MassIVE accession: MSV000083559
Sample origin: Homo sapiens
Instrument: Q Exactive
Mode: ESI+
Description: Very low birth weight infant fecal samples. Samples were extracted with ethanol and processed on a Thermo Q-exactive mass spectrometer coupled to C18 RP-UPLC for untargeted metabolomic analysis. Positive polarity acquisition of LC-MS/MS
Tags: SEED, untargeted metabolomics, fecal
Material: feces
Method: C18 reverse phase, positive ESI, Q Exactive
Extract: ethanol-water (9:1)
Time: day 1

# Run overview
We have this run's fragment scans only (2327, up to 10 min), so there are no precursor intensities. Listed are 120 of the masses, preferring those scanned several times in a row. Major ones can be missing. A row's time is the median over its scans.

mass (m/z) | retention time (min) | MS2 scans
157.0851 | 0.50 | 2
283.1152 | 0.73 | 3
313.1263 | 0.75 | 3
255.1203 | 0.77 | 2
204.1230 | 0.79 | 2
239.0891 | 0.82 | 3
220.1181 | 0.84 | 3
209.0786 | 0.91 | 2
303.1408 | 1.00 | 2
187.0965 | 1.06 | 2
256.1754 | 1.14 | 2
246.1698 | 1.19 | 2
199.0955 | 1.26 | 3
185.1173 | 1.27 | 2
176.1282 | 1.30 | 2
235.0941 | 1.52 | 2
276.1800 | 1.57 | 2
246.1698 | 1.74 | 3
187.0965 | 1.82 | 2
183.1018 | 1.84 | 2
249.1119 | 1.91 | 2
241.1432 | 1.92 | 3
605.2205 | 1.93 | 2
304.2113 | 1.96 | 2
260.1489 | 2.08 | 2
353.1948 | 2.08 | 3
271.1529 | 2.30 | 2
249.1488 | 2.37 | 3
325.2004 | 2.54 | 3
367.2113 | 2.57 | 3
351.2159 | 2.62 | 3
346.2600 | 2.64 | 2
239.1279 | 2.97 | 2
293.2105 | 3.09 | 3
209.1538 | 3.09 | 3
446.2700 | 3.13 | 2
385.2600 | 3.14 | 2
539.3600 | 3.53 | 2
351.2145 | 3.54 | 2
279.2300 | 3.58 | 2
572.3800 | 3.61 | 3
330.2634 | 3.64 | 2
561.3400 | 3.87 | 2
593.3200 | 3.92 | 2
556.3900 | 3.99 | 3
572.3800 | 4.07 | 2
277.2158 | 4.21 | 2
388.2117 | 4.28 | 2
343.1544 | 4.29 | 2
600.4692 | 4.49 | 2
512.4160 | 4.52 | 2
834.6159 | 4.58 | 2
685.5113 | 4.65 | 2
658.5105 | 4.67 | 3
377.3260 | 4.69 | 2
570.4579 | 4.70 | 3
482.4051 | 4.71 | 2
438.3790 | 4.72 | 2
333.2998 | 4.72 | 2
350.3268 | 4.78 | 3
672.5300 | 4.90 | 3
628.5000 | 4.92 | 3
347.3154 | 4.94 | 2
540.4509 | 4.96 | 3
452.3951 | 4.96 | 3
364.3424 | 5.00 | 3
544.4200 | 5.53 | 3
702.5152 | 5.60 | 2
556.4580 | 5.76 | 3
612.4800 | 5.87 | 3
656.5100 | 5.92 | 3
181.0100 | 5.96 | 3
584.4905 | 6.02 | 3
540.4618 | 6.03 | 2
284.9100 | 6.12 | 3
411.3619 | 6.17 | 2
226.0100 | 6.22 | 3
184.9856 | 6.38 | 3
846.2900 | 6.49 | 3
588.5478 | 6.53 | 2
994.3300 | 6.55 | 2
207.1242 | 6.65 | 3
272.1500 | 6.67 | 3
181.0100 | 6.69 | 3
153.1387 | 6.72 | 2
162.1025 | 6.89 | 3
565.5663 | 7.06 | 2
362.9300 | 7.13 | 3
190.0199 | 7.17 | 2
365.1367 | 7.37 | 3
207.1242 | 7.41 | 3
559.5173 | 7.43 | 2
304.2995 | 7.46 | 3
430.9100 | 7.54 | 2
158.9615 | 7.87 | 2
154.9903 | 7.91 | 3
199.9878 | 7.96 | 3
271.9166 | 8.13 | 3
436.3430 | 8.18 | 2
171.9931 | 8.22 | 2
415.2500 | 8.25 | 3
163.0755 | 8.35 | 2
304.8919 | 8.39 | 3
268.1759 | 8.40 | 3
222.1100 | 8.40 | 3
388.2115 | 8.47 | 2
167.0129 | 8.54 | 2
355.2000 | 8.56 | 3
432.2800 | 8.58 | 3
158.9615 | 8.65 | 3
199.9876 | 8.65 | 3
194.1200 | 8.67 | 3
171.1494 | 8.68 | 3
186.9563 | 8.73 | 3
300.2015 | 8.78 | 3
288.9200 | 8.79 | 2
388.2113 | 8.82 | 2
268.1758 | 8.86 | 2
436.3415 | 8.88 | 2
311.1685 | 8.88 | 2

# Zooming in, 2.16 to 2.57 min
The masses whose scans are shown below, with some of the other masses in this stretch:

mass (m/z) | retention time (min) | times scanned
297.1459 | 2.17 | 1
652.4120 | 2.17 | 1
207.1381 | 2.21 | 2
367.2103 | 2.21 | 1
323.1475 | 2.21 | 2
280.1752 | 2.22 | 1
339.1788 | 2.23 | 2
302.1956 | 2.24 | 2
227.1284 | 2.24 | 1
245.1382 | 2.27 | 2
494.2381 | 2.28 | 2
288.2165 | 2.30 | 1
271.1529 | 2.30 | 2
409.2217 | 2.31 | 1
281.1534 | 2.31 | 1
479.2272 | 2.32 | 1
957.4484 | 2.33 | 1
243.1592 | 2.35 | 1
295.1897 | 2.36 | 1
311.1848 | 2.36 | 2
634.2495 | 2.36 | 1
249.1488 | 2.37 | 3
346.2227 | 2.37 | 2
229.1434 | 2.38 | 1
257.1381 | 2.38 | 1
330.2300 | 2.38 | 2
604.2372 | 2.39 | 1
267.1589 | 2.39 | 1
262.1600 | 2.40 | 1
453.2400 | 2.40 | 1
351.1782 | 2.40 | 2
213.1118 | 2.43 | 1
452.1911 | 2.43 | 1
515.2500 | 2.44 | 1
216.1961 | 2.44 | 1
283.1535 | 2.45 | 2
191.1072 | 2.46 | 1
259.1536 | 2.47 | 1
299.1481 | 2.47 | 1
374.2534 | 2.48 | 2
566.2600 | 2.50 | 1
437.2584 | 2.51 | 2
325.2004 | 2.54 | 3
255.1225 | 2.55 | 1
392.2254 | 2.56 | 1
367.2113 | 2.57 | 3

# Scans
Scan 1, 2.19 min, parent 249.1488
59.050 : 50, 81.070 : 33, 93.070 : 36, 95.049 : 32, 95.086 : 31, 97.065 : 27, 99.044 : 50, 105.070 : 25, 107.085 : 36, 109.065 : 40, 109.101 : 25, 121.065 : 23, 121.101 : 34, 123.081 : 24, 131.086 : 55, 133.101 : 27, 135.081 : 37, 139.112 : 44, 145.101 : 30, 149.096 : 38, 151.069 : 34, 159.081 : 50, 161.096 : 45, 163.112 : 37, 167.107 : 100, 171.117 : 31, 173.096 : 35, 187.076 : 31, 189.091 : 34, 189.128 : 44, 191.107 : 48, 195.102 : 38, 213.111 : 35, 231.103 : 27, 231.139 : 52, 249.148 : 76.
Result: Ion formula C15H21O3+; adduct and structure open. (p = 1.00).
Peak assignments: 249.148 precursor | 231.139 C15H19O2+ | 195.102 C11H15O3+ | 191.107 C12H15O2+ | 189.128 C13H17O+ | 189.091 C12H13O2+ | 187.076 C12H11O2+ | 173.096 C12H13O+ | 171.117 C13H15+ | 167.107 C10H15O2+ | 163.112 C11H15O+ | 161.096 C11H13O+ | 159.081 C11H11O+ | 149.096 C10H13O+ | 145.101 C11H13+ | 139.112 C9H15O+ | 135.081 C9H11O+ | 133.101 C10H13+ | 131.086 C10H11+ | 123.081 C8H11O+ | 121.065 C8H9O+ | 109.101 C8H13+ | 109.065 C7H9O+ | 107.085 C8H11+ | 105.070 C8H9+ | 99.044 C5H7O2+ | 97.065 C6H9O+ | 95.086 C7H11+ | 95.049 C6H7O+ | 93.070 C7H9+ | 81.070 C6H9+ | 59.050 C3H7O+

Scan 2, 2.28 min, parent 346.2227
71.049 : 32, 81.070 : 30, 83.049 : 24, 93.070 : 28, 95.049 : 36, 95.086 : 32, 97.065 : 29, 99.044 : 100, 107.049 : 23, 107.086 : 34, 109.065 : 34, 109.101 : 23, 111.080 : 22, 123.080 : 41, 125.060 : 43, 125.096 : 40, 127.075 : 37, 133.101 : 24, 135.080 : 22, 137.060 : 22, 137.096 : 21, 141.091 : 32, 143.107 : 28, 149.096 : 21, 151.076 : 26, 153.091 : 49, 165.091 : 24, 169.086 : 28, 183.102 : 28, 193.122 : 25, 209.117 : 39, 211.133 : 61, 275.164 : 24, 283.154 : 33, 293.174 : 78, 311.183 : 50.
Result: C17H32NO6+; most likely C17H28O6 as [M+NH4]+. No structure assigned. (p = 0.96).
Peak assignments: 293.174 C17H25O4+ | 283.154 C15H23O5+ | 275.164 C17H23O3+ | 211.133 C12H19O3+ | 183.102 C10H15O3+ | 169.086 C9H13O3+ | 165.091 C10H13O2+ | 153.091 C9H13O2+ | 151.076 C9H11O2+ | 149.096 C10H13O+ | 143.107 C8H15O2+ | 141.091 C8H13O2+ | 137.096 C9H13O+ | 137.060 C8H9O2+ | 135.080 C9H11O+ | 133.101 C10H13+ | 127.075 C7H11O2+ | 125.096 C8H13O+ | 125.060 C7H9O2+ | 123.080 C8H11O+ | 111.080 C7H11O+ | 109.101 C8H13+ | 109.065 C7H9O+ | 107.086 C8H11+ | 107.049 C7H7O+ | 99.044 C5H7O2+ | 97.065 C6H9O+ | 95.086 C7H11+ | 95.049 C6H7O+ | 93.070 C7H9+ | 83.049 C5H7O+ | 81.070 C6H9+ | 71.049 C4H7O+

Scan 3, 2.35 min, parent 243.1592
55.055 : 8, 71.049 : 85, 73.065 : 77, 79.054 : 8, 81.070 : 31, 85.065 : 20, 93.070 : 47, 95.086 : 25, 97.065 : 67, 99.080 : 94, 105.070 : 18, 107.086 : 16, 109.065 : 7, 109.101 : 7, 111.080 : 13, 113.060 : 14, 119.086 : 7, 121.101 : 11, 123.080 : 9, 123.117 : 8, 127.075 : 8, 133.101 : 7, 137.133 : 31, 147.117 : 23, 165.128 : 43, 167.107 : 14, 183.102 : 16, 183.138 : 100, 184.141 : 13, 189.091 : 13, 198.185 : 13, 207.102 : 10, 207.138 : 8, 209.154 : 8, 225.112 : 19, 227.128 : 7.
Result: C13H23O4+; most likely C13H22O4 as [M+H]+. No structure assigned. (p = 0.91).
Peak assignments: 227.128 C12H19O4+ | 207.138 C13H19O2+ | 183.138 C11H19O2+ | 183.102 C10H15O3+ | 167.107 C10H15O2+ | 165.128 C11H17O+ | 147.117 C11H15+ | 137.133 C10H17+ | 133.101 C10H13+ | 127.075 C7H11O2+ | 123.117 C9H15+ | 123.080 C8H11O+ | 119.086 C9H11+ | 113.060 C6H9O2+ | 111.080 C7H11O+ | 109.101 C8H13+ | 109.065 C7H9O+ | 107.086 C8H11+ | 105.070 C8H9+ | 99.080 C6H11O+ | 97.065 C6H9O+ | 95.086 C7H11+ | 93.070 C7H9+ | 85.065 C5H9O+ | 81.070 C6H9+ | 79.054 C6H7+ | 73.065 C4H9O+ | 71.049 C4H7O+ | 55.055 C4H7+

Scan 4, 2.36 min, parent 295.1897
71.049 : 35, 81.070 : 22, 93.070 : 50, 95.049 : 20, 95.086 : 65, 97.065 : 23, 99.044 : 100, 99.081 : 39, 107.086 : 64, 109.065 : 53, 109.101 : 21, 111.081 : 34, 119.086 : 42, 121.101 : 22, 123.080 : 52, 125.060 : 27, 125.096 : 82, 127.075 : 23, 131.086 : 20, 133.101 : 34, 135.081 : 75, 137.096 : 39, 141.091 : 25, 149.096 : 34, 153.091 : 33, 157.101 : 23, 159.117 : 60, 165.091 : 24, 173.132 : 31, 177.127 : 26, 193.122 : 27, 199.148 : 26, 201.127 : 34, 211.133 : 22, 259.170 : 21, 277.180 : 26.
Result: C17H27O4+; most likely C17H26O4 as [M+H]+. No structure assigned. (p = 0.82).
Peak assignments: 277.180 C17H25O3+ | 259.170 C17H23O2+ | 211.133 C12H19O3+ | 201.127 C14H17O+ | 199.148 C15H19+ | 193.122 C12H17O2+ | 177.127 C12H17O+ | 173.132 C13H17+ | 165.091 C10H13O2+ | 159.117 C12H15+ | 157.101 C12H13+ | 153.091 C9H13O2+ | 149.096 C10H13O+ | 141.091 C8H13O2+ | 137.096 C9H13O+ | 135.081 C9H11O+ | 133.101 C10H13+ | 131.086 C10H11+ | 127.075 C7H11O2+ | 125.096 C8H13O+ | 125.060 C7H9O2+ | 123.080 C8H11O+ | 119.086 C9H11+ | 111.081 C7H11O+ | 109.101 C8H13+ | 109.065 C7H9O+ | 107.086 C8H11+ | 99.081 C6H11O+ | 99.044 C5H7O2+ | 97.065 C6H9O+ | 95.086 C7H11+ | 95.049 C6H7O+ | 93.070 C7H9+ | 81.070 C6H9+ | 71.049 C4H7O+

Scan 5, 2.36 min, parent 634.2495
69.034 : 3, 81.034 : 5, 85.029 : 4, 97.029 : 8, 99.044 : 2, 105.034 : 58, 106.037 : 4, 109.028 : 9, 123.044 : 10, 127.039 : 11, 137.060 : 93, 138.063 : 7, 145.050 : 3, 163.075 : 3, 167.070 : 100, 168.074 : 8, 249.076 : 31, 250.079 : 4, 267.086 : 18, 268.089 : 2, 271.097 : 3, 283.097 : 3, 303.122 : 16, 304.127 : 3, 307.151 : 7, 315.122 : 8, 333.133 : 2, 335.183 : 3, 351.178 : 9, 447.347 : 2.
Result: C31H40NO13+; most likely C31H36O13 as [M+NH4]+. No structure assigned. (p = 0.99).
Peak assignments: 315.122 C18H19O5+ | 303.122 C17H19O5+ | 267.086 C13H15O6+ | 249.076 C13H13O5+ | 167.070 C9H11O3+ | 137.060 C8H9O2+ | 127.039 C6H7O3+ | 123.044 C7H7O2+ | 109.028 C6H5O2+ | 105.034 C7H5O+ | 97.029 C5H5O2+ | 85.029 C4H5O2+ | 81.034 C5H5O+

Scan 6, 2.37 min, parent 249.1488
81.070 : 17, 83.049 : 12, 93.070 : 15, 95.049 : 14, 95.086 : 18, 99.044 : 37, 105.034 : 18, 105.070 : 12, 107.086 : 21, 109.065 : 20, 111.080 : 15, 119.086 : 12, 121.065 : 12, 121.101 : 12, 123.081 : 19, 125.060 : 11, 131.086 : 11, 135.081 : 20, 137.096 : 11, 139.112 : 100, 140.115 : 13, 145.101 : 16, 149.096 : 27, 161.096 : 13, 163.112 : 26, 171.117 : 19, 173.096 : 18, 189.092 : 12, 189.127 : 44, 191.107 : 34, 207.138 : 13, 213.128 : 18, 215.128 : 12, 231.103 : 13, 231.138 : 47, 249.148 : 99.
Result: Ion formula C15H21O3+; adduct and structure open. (p = 1.00).
Peak assignments: 249.148 precursor | 231.138 C15H19O2+ | 213.128 C15H17O+ | 207.138 C13H19O2+ | 191.107 C12H15O2+ | 189.127 C13H17O+ | 189.092 C12H13O2+ | 173.096 C12H13O+ | 171.117 C13H15+ | 163.112 C11H15O+ | 161.096 C11H13O+ | 149.096 C10H13O+ | 145.101 C11H13+ | 139.112 C9H15O+ | 137.096 C9H13O+ | 135.081 C9H11O+ | 131.086 C10H11+ | 125.060 C7H9O2+ | 123.081 C8H11O+ | 121.065 C8H9O+ | 119.086 C9H11+ | 111.080 C7H11O+ | 109.065 C7H9O+ | 107.086 C8H11+ | 105.070 C8H9+ | 105.034 C7H5O+ | 99.044 C5H7O2+ | 95.086 C7H11+ | 95.049 C6H7O+ | 93.070 C7H9+ | 83.049 C5H7O+ | 81.070 C6H9+

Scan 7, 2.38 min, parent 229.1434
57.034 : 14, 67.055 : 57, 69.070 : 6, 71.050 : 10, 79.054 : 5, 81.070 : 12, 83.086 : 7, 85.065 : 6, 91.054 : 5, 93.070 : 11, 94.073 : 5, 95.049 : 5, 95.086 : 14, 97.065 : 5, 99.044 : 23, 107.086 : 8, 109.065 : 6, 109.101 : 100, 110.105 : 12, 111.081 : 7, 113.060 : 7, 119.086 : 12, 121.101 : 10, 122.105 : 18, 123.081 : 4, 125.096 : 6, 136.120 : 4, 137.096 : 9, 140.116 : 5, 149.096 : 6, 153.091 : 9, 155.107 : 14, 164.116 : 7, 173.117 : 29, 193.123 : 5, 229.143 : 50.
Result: C12H21O4+; most likely C12H20O4 as [M+H]+. No structure assigned. (p = 0.93).
Peak assignments: 229.143 precursor | 193.123 C12H17O2+ | 173.117 C9H17O3+ | 155.107 C9H15O2+ | 153.091 C9H13O2+ | 149.096 C10H13O+ | 137.096 C9H13O+ | 125.096 C8H13O+ | 123.081 C8H11O+ | 119.086 C9H11+ | 113.060 C6H9O2+ | 111.081 C7H11O+ | 109.101 C8H13+ | 109.065 C7H9O+ | 107.086 C8H11+ | 99.044 C5H7O2+ | 97.065 C6H9O+ | 95.086 C7H11+ | 95.049 C6H7O+ | 93.070 C7H9+ | 91.054 C7H7+ | 85.065 C5H9O+ | 83.086 C6H11+ | 81.070 C6H9+ | 79.054 C6H7+ | 71.050 C4H7O+ | 69.070 C5H9+ | 67.055 C5H7+ | 57.034 C3H5O+

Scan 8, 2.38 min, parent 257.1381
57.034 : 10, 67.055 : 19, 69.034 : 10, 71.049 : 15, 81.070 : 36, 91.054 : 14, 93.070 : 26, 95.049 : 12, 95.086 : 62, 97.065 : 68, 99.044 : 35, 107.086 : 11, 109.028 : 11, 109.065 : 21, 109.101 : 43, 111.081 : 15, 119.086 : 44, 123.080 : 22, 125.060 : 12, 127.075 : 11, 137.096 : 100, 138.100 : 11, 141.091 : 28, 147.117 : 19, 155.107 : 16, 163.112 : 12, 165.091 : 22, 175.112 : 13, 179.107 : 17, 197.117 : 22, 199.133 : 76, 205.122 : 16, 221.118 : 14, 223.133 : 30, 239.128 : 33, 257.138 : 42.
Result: Ion formula C13H21O5+; adduct and structure open. (p = 1.00).
Peak assignments: 257.138 precursor | 239.128 C13H19O4+ | 221.118 C13H17O3+ | 199.133 C11H19O3+ | 197.117 C11H17O3+ | 179.107 C11H15O2+ | 175.112 C12H15O+ | 165.091 C10H13O2+ | 163.112 C11H15O+ | 155.107 C9H15O2+ | 147.117 C11H15+ | 141.091 C8H13O2+ | 137.096 C9H13O+ | 127.075 C7H11O2+ | 125.060 C7H9O2+ | 123.080 C8H11O+ | 119.086 C9H11+ | 111.081 C7H11O+ | 109.101 C8H13+ | 109.065 C7H9O+ | 109.028 C6H5O2+ | 107.086 C8H11+ | 99.044 C5H7O2+ | 97.065 C6H9O+ | 95.086 C7H11+ | 95.049 C6H7O+ | 93.070 C7H9+ | 91.054 C7H7+ | 81.070 C6H9+ | 71.049 C4H7O+ | 69.034 C4H5O+ | 67.055 C5H7+ | 57.034 C3H5O+

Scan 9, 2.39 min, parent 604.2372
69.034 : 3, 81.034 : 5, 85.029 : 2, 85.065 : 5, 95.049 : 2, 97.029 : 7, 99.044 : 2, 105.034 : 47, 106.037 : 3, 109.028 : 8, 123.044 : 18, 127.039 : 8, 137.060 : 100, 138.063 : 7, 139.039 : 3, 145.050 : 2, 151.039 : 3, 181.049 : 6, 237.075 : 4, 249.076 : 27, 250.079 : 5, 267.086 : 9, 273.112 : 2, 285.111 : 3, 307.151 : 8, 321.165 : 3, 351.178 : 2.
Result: C30H38NO12+; most likely C30H34O12 as [M+NH4]+. No structure assigned. (p = 0.97).
Peak assignments: 267.086 C13H15O6+ | 249.076 C13H13O5+ | 181.049 C9H9O4+ | 137.060 C8H9O2+ | 127.039 C6H7O3+ | 123.044 C7H7O2+ | 109.028 C6H5O2+ | 105.034 C7H5O+ | 97.029 C5H5O2+ | 85.065 C5H9O+ | 81.034 C5H5O+

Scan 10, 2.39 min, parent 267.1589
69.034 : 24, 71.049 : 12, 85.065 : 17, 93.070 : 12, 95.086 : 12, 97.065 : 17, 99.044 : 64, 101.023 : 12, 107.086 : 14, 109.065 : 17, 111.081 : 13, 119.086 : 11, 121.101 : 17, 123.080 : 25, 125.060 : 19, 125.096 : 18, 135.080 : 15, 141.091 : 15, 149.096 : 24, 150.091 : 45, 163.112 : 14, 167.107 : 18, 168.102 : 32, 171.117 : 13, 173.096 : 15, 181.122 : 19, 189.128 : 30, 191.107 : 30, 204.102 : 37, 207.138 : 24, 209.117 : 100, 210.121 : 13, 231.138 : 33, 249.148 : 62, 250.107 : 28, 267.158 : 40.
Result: Ion formula C15H23O4+; adduct and structure open. (p = 1.00).
Peak assignments: 267.158 precursor | 249.148 C15H21O3+ | 231.138 C15H19O2+ | 209.117 C12H17O3+ | 207.138 C13H19O2+ | 191.107 C12H15O2+ | 189.128 C13H17O+ | 181.122 C11H17O2+ | 173.096 C12H13O+ | 171.117 C13H15+ | 167.107 C10H15O2+ | 163.112 C11H15O+ | 149.096 C10H13O+ | 141.091 C8H13O2+ | 135.080 C9H11O+ | 125.096 C8H13O+ | 125.060 C7H9O2+ | 123.080 C8H11O+ | 119.086 C9H11+ | 111.081 C7H11O+ | 109.065 C7H9O+ | 107.086 C8H11+ | 101.023 C4H5O3+ | 99.044 C5H7O2+ | 97.065 C6H9O+ | 95.086 C7H11+ | 93.070 C7H9+ | 85.065 C5H9O+ | 71.049 C4H7O+ | 69.034 C4H5O+

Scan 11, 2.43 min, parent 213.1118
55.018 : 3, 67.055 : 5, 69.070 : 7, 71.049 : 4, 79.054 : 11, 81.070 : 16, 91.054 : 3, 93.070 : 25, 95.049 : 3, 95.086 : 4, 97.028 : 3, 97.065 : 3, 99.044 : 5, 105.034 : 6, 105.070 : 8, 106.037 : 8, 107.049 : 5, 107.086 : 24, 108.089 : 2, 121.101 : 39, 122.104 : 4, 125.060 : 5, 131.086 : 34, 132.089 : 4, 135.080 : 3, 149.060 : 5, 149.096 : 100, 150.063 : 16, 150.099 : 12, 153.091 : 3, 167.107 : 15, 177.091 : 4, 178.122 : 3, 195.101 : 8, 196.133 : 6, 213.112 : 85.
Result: Ion formula C11H17O4+; adduct and structure open. (p = 1.00).
Peak assignments: 213.112 precursor | 195.101 C11H15O3+ | 177.091 C11H13O2+ | 167.107 C10H15O2+ | 149.096 C10H13O+ | 149.060 C9H9O2+ | 131.086 C10H11+ | 125.060 C7H9O2+ | 107.086 C8H11+ | 107.049 C7H7O+ | 105.070 C8H9+ | 105.034 C7H5O+ | 99.044 C5H7O2+ | 95.086 C7H11+ | 93.070 C7H9+ | 81.070 C6H9+ | 79.054 C6H7+ | 69.070 C5H9+ | 67.055 C5H7+

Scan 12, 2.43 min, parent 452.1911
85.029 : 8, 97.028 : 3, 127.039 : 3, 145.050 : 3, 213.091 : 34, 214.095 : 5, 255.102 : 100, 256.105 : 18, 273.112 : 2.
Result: Formula only (level 4): C22H26O9, [M+NH4]+.
Peak assignments: 255.102 C16H15O3+ | 213.091 C14H13O2+ | 85.029 C4H5O2+

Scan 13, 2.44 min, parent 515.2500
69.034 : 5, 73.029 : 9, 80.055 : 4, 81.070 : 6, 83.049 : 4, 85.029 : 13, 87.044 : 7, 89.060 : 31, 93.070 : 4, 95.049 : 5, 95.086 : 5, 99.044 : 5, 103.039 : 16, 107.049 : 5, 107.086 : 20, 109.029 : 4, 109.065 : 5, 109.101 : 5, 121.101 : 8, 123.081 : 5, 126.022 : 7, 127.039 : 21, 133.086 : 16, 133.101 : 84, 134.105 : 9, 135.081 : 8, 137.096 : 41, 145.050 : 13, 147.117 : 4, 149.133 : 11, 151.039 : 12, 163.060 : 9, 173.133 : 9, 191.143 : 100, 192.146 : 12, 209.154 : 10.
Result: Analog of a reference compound (CC1=C(C=CC(C)OC2OC(CO)C(O)C(O)C2OC2OCC(O)(CO)C2O)C(C)(C)CC(=O)C1); mass difference +12.0000, +C. (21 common, 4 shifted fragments) So [M+H]+ of C25H38O11. The formula is firmer than the structure.
Peak assignments: 209.154 C13H21O2+ | 191.143 C13H19O+ | 173.133 C13H17+ | 149.133 C11H17+ | 147.117 C11H15+ | 145.050 C6H9O4+ | 137.096 C9H13O+ | 135.081 C9H11O+ | 133.101 C10H13+ | 123.081 C8H11O+ | 109.101 C8H13+ | 109.065 C7H9O+ | 109.029 C6H5O2+ | 107.086 C8H11+ | 107.049 C7H7O+ | 95.086 C7H11+ | 95.049 C6H7O+ | 93.070 C7H9+ | 85.029 C4H5O2+ | 81.070 C6H9+

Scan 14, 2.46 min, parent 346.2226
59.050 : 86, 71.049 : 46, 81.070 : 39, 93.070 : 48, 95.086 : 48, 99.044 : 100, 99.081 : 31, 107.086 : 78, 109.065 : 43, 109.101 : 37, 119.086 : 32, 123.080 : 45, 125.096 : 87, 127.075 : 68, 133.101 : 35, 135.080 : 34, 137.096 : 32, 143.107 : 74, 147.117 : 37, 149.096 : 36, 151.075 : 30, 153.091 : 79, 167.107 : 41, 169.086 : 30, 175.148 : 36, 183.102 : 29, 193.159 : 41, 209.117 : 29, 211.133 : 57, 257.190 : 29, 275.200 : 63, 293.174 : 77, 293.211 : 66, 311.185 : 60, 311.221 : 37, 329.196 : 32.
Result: Ion formula C17H32NO6+; adduct and structure open. (p = 0.98).
Peak assignments: 329.196 C17H29O6+ | 311.185 C17H27O5+ | 293.174 C17H25O4+ | 211.133 C12H19O3+ | 193.159 C13H21O+ | 183.102 C10H15O3+ | 175.148 C13H19+ | 169.086 C9H13O3+ | 167.107 C10H15O2+ | 153.091 C9H13O2+ | 151.075 C9H11O2+ | 149.096 C10H13O+ | 147.117 C11H15+ | 143.107 C8H15O2+ | 137.096 C9H13O+ | 135.080 C9H11O+ | 133.101 C10H13+ | 127.075 C7H11O2+ | 125.096 C8H13O+ | 123.080 C8H11O+ | 119.086 C9H11+ | 109.101 C8H13+ | 109.065 C7H9O+ | 107.086 C8H11+ | 99.081 C6H11O+ | 99.044 C5H7O2+ | 95.086 C7H11+ | 93.070 C7H9+ | 81.070 C6H9+ | 71.049 C4H7O+ | 59.050 C3H7O+

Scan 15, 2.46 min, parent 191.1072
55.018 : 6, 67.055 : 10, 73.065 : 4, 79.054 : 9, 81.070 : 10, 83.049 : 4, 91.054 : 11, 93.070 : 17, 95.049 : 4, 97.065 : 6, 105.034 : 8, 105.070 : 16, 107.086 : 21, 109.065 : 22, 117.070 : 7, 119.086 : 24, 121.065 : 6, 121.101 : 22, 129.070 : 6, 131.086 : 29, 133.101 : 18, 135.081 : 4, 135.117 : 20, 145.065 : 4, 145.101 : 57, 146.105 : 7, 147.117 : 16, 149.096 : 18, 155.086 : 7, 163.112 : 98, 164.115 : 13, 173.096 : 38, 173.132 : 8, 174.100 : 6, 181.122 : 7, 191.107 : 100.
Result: Ion formula C12H15O2+; adduct and structure open. (p = 1.00).
Peak assignments: 191.107 precursor | 173.096 C12H13O+ | 163.112 C11H15O+ | 155.086 C12H11+ | 149.096 C10H13O+ | 147.117 C11H15+ | 145.101 C11H13+ | 145.065 C10H9O+ | 135.117 C10H15+ | 133.101 C10H13+ | 131.086 C10H11+ | 129.070 C10H9+ | 121.065 C8H9O+ | 119.086 C9H11+ | 117.070 C9H9+ | 109.065 C7H9O+ | 107.086 C8H11+ | 105.070 C8H9+ | 105.034 C7H5O+ | 97.065 C6H9O+ | 95.049 C6H7O+ | 93.070 C7H9+ | 91.054 C7H7+ | 83.049 C5H7O+ | 81.070 C6H9+ | 79.054 C6H7+ | 73.065 C4H9O+ | 67.055 C5H7+ | 55.018 C3H3O+

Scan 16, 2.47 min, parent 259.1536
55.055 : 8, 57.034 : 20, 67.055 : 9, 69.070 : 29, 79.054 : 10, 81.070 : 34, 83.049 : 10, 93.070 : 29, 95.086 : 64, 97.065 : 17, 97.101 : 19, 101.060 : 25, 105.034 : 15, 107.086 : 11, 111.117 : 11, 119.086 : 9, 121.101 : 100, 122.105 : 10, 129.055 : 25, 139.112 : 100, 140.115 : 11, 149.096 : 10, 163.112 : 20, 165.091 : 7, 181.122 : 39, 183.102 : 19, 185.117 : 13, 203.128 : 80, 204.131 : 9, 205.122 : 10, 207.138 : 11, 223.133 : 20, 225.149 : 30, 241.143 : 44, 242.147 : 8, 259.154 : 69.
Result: Best ion formula, uncertain: C13H23O5+. (p = 0.81).
Peak assignments: 259.154 precursor | 241.143 C13H21O4+ | 223.133 C13H19O3+ | 205.122 C13H17O2+ | 203.128 C10H19O4+ | 185.117 C10H17O3+ | 183.102 C10H15O3+ | 181.122 C11H17O2+ | 165.091 C10H13O2+ | 163.112 C11H15O+ | 149.096 C10H13O+ | 139.112 C9H15O+ | 129.055 C6H9O3+ | 119.086 C9H11+ | 111.117 C8H15+ | 107.086 C8H11+ | 105.034 C7H5O+ | 101.060 C5H9O2+ | 97.101 C7H13+ | 97.065 C6H9O+ | 95.086 C7H11+ | 93.070 C7H9+ | 83.049 C5H7O+ | 81.070 C6H9+ | 79.054 C6H7+ | 69.070 C5H9+ | 67.055 C5H7+ | 57.034 C3H5O+ | 55.055 C4H7+

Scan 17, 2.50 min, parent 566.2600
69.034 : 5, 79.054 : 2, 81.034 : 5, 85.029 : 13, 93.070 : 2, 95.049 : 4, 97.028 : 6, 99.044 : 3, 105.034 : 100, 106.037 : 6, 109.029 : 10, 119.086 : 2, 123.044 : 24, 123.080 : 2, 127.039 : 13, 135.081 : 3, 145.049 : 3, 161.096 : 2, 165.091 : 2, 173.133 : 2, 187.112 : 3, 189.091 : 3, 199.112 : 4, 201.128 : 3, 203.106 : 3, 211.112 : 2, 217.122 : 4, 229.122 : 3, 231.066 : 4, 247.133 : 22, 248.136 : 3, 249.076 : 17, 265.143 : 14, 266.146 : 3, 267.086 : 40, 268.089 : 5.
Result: C28H40NO11+; most likely C28H36O11 as [M+NH4]+. No structure assigned. (p = 0.98).
Peak assignments: 267.086 C13H15O6+ | 265.143 C15H21O4+ | 249.076 C13H13O5+ | 247.133 C15H19O3+ | 199.112 C14H15O+ | 127.039 C6H7O3+ | 123.044 C7H7O2+ | 109.029 C6H5O2+ | 105.034 C7H5O+ | 97.028 C5H5O2+ | 95.049 C6H7O+ | 85.029 C4H5O2+ | 81.034 C5H5O+ | 69.034 C4H5O+

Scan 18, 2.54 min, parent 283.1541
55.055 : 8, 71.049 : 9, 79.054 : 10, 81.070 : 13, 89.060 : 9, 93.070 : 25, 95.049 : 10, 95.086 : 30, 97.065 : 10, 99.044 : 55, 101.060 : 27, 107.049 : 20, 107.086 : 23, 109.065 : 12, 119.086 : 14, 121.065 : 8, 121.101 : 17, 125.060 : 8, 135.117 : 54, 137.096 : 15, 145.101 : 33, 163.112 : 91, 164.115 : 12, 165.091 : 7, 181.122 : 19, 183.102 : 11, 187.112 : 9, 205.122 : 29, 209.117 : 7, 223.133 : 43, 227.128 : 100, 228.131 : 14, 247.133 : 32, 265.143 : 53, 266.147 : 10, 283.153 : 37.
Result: Ion formula C15H23O5+; adduct and structure open. (p = 1.00).
Peak assignments: 283.153 precursor | 265.143 C15H21O4+ | 247.133 C15H19O3+ | 227.128 C12H19O4+ | 223.133 C13H19O3+ | 209.117 C12H17O3+ | 205.122 C13H17O2+ | 187.112 C13H15O+ | 183.102 C10H15O3+ | 181.122 C11H17O2+ | 165.091 C10H13O2+ | 163.112 C11H15O+ | 145.101 C11H13+ | 137.096 C9H13O+ | 135.117 C10H15+ | 125.060 C7H9O2+ | 121.065 C8H9O+ | 119.086 C9H11+ | 109.065 C7H9O+ | 107.086 C8H11+ | 107.049 C7H7O+ | 101.060 C5H9O2+ | 99.044 C5H7O2+ | 97.065 C6H9O+ | 95.086 C7H11+ | 95.049 C6H7O+ | 93.070 C7H9+ | 89.060 C4H9O2+ | 81.070 C6H9+ | 79.054 C6H7+ | 71.049 C4H7O+ | 55.055 C4H7+

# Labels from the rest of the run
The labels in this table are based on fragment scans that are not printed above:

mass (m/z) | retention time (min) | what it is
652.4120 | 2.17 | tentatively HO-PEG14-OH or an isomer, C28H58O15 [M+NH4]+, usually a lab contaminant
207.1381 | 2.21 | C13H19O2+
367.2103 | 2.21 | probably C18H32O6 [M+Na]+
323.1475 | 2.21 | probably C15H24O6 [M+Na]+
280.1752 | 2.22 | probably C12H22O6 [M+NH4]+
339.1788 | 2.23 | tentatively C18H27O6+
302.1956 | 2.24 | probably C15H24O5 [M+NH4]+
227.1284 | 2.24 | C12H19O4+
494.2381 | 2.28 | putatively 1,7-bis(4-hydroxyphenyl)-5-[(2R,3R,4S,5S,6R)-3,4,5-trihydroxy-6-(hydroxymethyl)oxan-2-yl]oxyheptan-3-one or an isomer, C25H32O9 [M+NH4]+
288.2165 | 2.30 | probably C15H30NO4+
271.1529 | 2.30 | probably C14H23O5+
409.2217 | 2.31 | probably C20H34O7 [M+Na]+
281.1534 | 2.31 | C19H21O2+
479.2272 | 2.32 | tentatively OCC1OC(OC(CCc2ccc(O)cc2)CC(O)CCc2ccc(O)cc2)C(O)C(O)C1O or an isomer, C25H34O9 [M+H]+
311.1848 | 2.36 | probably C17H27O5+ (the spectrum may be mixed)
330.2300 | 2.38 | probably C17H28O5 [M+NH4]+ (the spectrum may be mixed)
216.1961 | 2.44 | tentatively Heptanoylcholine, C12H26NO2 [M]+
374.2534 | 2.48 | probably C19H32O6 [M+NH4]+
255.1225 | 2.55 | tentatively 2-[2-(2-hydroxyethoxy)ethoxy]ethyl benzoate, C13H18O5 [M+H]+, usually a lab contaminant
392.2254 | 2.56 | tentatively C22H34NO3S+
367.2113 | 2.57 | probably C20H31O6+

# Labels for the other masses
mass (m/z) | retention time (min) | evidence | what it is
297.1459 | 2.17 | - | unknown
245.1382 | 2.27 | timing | probably [M+H-H2O]+ of the molecule that gives 280.1752 (C12H22O6)
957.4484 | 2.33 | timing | probably [2M+H]+ of the molecule that gives 479.2272 (C25H34O9)
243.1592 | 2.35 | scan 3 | probably C13H22O4 [M+H]+
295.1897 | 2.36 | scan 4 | probably C17H26O4 [M+H]+
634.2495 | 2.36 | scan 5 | probably C31H36O13 [M+NH4]+
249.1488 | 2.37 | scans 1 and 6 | C15H21O3+
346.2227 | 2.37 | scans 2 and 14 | probably C17H28O6 [M+NH4]+
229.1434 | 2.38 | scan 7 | probably C12H20O4 [M+H]+
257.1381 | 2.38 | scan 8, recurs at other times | C13H21O5+ (perhaps background, or a peak's tail)
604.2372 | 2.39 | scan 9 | probably C30H34O12 [M+NH4]+
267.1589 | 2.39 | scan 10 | C15H23O4+
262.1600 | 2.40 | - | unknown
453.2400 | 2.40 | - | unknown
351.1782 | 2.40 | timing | probably [M+Na]+ of the molecule that gives 346.2227 (C17H28O6)
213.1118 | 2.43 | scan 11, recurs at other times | C11H17O4+ (perhaps background, or a peak's tail)
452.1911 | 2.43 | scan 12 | probably C22H26O9 [M+NH4]+
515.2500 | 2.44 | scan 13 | probably C25H38O11 [M+H]+
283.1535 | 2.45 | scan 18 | C15H23O5+
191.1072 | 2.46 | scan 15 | C12H15O2+
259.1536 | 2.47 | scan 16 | tentatively C13H23O5+
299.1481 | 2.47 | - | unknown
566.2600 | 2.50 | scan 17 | probably C28H36O11 [M+NH4]+
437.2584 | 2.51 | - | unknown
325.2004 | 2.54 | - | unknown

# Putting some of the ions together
- At 2.22 min, 2 masses probably come from one molecule, C12H22O6: 280.1752 [M+NH4]+ and 245.1382 [M+H-H2O]+.
- At 2.32 min, 2 masses probably come from one molecule, tentatively OCC1OC(OC(CCc2ccc(O)cc2)CC(O)CCc2ccc(O)cc2)C(O)C(O)C1O or an isomer (C25H34O9): 479.2272 [M+H]+ and 957.4484 [2M+H]+.
- At 2.37 min, 2 masses probably come from one molecule, C17H28O6: 346.2227 [M+NH4]+ and 351.1782 [M+Na]+.